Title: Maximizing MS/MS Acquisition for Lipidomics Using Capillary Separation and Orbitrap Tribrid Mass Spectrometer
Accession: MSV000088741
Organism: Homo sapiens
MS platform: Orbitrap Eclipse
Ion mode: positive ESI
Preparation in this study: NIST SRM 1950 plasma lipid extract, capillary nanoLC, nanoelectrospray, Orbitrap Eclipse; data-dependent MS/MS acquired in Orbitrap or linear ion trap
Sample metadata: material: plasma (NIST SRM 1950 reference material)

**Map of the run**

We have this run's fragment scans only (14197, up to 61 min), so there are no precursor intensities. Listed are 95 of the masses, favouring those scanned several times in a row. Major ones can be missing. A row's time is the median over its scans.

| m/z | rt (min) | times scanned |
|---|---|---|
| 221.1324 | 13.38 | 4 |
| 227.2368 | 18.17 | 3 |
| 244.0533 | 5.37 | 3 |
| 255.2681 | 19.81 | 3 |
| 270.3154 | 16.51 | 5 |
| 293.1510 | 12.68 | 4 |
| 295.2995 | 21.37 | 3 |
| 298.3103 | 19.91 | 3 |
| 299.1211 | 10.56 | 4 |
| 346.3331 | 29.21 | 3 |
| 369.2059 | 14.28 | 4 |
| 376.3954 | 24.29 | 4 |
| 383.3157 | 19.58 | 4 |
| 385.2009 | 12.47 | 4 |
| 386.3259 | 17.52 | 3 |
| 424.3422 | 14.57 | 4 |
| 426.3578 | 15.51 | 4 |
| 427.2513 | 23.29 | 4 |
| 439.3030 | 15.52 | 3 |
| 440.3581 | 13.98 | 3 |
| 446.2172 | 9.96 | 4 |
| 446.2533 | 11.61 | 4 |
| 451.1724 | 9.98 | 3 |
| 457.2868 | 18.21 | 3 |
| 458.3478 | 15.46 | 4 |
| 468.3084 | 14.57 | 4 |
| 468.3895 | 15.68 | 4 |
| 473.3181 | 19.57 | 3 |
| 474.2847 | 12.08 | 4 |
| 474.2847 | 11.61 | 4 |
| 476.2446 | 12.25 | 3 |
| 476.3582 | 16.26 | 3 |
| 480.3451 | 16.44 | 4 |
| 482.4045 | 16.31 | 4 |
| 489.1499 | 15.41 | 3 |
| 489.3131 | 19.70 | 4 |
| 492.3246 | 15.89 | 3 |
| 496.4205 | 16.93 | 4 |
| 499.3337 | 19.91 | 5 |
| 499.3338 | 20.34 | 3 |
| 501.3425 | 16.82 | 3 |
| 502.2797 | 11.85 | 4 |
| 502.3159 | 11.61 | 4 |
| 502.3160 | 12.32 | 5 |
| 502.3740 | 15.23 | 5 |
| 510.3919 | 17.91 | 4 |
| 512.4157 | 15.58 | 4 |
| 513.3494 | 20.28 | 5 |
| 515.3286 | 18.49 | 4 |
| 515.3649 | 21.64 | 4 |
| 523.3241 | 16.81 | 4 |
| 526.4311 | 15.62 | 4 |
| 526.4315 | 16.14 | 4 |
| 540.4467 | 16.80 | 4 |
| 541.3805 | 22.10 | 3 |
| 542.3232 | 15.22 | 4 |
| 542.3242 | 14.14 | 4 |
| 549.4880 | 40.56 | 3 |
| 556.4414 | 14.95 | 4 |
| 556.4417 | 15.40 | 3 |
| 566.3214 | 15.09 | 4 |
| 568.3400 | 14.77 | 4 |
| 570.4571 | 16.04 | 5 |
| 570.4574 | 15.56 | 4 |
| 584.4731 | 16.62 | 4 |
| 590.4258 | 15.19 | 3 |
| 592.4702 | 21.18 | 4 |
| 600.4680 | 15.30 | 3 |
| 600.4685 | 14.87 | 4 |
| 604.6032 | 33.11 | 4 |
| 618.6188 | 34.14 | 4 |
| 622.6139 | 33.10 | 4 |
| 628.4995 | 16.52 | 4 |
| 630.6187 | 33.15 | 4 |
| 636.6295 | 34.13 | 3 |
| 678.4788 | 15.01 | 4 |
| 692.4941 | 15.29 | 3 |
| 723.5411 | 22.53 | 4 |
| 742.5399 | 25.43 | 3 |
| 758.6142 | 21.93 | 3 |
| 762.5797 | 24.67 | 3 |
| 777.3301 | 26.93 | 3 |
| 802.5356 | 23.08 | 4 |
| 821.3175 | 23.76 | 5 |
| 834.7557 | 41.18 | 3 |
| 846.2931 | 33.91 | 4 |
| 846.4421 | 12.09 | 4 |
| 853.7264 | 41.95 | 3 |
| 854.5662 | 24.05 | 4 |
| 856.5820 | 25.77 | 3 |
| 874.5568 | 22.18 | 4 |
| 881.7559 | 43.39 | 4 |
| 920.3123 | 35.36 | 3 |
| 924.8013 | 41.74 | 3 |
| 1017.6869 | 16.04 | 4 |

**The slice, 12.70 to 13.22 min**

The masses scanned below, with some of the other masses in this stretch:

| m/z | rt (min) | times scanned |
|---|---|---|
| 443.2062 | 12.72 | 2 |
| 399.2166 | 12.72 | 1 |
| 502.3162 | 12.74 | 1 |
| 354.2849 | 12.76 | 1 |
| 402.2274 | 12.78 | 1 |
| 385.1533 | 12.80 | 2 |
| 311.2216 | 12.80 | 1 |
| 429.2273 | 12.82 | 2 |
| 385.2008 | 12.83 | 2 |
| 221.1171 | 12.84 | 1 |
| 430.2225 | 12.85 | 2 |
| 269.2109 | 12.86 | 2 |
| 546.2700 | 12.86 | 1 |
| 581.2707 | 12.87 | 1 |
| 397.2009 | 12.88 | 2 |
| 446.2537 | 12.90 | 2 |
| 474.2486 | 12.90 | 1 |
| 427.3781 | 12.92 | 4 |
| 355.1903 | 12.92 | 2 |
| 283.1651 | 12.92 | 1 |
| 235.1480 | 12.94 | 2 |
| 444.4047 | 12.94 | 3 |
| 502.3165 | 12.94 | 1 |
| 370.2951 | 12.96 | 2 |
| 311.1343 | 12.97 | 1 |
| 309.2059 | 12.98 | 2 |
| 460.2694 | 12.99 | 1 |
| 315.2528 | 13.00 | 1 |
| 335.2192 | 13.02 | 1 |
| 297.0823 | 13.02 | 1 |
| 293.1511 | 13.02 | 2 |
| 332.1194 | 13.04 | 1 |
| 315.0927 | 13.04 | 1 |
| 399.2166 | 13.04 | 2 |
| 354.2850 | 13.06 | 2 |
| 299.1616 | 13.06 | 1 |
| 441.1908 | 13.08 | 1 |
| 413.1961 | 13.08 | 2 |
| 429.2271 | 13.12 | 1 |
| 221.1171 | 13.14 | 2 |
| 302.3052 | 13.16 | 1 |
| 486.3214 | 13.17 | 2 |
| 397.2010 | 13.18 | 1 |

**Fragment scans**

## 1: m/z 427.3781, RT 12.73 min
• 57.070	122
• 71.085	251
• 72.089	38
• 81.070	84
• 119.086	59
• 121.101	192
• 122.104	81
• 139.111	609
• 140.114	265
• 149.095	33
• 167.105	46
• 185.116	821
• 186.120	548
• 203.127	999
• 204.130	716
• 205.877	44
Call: C26H51O4+; most likely C26H50O4 as [M+H]+. No structure assigned. Class: Fatty Acyls.
Chance of each structure for C26H50O4 [M+H]+:
  bis (2ethylhexyl) sebacate, CCCCC(CC)COC(=O)CCCCCCCCC(=O)OCC(CC)CCCC (0.10)
  Dioctyl sebacate, CCCCCCCCOC(=O)CCCCCCCCC(=O)OCCCCCCCC (0.10)
  bis(6-methylheptyl) decanedioate, CC(C)CCCCCOC(=O)CCCCCCCCC(=O)OCCCCCC(C)C (0.03)
  other (0.77)

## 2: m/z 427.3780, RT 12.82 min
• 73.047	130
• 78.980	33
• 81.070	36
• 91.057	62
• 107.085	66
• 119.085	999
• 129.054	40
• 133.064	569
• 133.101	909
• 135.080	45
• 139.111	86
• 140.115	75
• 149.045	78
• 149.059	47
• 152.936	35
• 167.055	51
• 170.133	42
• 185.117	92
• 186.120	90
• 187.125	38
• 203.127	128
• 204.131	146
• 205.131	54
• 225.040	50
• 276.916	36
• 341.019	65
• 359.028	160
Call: C26H51O4+; most likely C26H50O4 as [M+H]+. No structure assigned. Class: Fatty Acyls.
Chance of each structure for C26H50O4 [M+H]+:
  Dioctyl sebacate, CCCCCCCCOC(=O)CCCCCCCCC(=O)OCCCCCCCC (0.15)
  bis (2ethylhexyl) sebacate, CCCCC(CC)COC(=O)CCCCCCCCC(=O)OCC(CC)CCCC (0.07)
  other (0.78)

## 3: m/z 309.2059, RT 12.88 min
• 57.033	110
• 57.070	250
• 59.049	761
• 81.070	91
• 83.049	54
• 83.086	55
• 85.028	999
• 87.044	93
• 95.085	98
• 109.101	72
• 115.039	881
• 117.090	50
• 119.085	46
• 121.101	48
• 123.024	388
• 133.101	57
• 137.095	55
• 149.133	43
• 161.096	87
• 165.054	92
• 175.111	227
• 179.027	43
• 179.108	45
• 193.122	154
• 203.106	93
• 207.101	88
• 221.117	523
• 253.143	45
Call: C18H29O4+; most likely C18H28O4 as [M+H]+. No structure assigned.

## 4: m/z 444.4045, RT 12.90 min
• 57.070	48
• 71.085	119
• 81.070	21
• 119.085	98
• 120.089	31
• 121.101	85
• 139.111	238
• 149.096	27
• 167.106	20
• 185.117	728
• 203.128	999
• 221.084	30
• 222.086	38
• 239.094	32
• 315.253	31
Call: C26H54NO4+; most likely C26H50O4 as [M+NH4]+. No structure assigned. Class: Fatty Acyls.
Chance of each structure for C26H50O4 [M+NH4]+:
  bis (2ethylhexyl) sebacate, CCCCC(CC)COC(=O)CCCCCCCCC(=O)OCC(CC)CCCC (0.22)
  Dioctyl sebacate, CCCCCCCCOC(=O)CCCCCCCCC(=O)OCCCCCCCC (0.08)
  other (0.70)

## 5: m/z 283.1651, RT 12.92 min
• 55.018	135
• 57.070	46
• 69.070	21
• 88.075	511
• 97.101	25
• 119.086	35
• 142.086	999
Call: Ion formula probably C14H23N2O4+.

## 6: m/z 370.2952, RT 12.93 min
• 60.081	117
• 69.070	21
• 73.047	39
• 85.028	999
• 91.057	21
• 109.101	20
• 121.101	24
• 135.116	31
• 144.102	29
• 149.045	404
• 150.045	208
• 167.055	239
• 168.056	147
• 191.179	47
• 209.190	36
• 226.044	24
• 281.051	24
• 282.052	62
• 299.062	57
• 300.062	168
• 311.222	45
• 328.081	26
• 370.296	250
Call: Lipid: CAR 14:1 (C21H39NO4, [M+H]+).

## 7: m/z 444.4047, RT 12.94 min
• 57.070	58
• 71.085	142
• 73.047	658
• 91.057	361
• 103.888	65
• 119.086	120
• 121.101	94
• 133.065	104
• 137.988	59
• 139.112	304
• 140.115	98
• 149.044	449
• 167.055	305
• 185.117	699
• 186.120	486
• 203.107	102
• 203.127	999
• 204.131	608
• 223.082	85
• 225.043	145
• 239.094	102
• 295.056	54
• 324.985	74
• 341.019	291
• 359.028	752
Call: C26H54NO4+; most likely C26H50O4 as [M+NH4]+. No structure assigned. Some main peaks are unassigned, so the spectrum may be mixed.

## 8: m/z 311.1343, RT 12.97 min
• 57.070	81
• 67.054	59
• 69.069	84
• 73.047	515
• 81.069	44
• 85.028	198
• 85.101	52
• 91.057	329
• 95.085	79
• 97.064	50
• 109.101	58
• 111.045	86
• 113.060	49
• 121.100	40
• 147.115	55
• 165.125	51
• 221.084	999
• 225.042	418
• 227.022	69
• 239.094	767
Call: Reads as siloxane background ion.

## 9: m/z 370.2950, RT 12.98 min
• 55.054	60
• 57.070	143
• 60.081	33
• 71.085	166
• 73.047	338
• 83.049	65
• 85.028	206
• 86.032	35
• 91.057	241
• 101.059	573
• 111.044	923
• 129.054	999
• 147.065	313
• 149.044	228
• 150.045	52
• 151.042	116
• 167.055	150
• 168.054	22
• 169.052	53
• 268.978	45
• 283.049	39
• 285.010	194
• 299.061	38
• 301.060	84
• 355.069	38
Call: C21H40NO4+; most likely C21H36O4 as [M+NH4]+. No structure assigned. Class: Fatty Acyls.

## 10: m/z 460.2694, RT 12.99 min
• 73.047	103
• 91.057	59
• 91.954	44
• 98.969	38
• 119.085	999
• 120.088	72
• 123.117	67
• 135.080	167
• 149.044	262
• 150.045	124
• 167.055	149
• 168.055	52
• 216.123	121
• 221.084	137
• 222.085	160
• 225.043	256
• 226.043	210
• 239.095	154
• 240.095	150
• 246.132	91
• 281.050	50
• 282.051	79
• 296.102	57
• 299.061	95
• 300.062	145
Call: Ion formula probably C26H38NO6+.

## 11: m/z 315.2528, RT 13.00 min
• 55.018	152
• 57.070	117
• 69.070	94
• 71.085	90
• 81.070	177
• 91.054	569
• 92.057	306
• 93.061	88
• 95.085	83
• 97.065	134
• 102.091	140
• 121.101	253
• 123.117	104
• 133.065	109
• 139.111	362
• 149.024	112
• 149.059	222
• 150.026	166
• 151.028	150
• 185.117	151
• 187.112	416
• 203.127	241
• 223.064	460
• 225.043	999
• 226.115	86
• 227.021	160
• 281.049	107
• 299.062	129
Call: Small ions: 139.111 C9H15O+, 102.091 C5H12NO+, 91.054 C7H7+, 81.070 C6H9+, 55.018 C3H3O+. Commonly read as 91.054 (benzyl or tropylium), though other structures fit. No formula scored well. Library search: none.

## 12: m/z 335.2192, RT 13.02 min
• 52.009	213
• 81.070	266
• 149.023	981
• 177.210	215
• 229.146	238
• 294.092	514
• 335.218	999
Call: Ion formula probably C18H32NaO4+. Another ion of the same compound would help confirm this.

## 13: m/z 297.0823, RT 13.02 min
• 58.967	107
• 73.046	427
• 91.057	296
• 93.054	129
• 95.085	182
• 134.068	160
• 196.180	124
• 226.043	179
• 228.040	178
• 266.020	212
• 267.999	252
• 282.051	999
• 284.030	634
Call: Small ions: 95.085 C7H11+, 93.054 C3H9O3+. No formula scored well. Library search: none.

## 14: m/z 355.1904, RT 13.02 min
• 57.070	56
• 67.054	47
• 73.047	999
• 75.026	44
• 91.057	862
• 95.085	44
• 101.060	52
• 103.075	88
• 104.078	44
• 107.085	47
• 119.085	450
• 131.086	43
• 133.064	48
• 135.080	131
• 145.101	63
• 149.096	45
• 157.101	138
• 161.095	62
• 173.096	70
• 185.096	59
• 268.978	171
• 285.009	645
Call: Reads as siloxane background ion.

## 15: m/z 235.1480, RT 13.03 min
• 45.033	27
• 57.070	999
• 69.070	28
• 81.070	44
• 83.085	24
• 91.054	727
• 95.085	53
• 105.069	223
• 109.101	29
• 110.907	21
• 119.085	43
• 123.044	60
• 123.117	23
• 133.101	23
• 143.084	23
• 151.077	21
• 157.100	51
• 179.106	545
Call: Ion formula probably C18H19+.

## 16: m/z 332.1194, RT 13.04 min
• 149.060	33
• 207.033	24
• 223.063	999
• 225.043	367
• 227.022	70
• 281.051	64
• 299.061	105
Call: Reads as siloxane background ion.

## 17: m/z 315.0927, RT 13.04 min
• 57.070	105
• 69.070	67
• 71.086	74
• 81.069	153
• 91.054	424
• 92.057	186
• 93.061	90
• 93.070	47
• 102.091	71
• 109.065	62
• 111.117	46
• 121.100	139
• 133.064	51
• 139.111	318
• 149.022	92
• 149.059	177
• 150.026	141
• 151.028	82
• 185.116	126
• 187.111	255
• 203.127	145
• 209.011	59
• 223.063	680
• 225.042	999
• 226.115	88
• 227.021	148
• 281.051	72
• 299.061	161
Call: Reads as siloxane background ion.

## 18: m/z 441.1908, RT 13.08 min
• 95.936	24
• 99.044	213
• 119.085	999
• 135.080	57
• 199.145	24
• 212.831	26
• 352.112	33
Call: Small ions: 135.080 C9H11O+, 119.085 C9H11+, 99.044 C5H7O2+. Tentative formulas, best first: C25H29O7+, score 0.80. The first would be C25H28O7 as [M+H]+. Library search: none.

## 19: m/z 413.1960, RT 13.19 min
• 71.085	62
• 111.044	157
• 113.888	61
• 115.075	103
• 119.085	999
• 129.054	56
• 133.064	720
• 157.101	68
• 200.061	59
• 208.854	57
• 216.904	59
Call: Ion formula C24H29O6+; adduct and structure open.

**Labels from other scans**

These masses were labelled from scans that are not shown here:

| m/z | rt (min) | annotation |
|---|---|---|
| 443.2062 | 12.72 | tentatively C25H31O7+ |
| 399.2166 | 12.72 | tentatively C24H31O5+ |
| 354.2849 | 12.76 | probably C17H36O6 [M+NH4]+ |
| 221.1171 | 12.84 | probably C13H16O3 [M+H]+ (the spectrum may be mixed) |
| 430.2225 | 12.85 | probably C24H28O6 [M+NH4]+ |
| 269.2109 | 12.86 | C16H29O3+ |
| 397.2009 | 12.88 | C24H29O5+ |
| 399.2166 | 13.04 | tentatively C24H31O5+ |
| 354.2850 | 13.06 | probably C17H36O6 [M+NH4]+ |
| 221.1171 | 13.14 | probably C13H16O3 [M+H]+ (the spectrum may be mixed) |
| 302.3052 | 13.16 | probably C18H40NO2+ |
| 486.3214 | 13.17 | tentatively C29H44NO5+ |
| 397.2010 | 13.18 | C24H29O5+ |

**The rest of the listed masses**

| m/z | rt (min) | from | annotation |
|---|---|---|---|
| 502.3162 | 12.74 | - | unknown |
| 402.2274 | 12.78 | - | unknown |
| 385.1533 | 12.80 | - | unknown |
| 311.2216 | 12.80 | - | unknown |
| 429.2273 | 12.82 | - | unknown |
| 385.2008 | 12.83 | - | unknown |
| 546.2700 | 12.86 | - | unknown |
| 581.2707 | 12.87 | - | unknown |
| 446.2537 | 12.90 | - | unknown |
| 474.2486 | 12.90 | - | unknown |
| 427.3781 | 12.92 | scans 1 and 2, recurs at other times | probably C26H50O4 [M+H]+ (perhaps background, or a peak's tail) |
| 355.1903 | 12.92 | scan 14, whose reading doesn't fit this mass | unknown |
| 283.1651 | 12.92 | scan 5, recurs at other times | tentatively C14H23N2O4+ (perhaps background, or a peak's tail) |
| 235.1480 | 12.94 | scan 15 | tentatively C18H19+ |
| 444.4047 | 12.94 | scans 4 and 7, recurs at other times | probably C26H50O4 [M+NH4]+ (perhaps background, or a peak's tail) |
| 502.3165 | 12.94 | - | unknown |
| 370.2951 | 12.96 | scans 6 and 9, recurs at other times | CAR 14:1, C21H39NO4 [M+H]+ (perhaps background, or a peak's tail) |
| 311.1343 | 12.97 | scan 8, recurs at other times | probably a siloxane background ion (perhaps background, or a peak's tail) |
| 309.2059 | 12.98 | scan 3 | probably C18H28O4 [M+H]+ |
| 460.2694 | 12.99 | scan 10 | tentatively C26H38NO6+ |
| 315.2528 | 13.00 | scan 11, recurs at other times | unknown (perhaps background, or a peak's tail) |
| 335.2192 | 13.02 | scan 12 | tentatively C18H32NaO4+ |
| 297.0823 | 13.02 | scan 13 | unknown |
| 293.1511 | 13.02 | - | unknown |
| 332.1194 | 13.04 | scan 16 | probably a siloxane background ion |
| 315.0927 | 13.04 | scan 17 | probably a siloxane background ion |
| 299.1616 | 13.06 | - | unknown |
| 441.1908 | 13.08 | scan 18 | unknown |
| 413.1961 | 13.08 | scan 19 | C24H29O6+ |
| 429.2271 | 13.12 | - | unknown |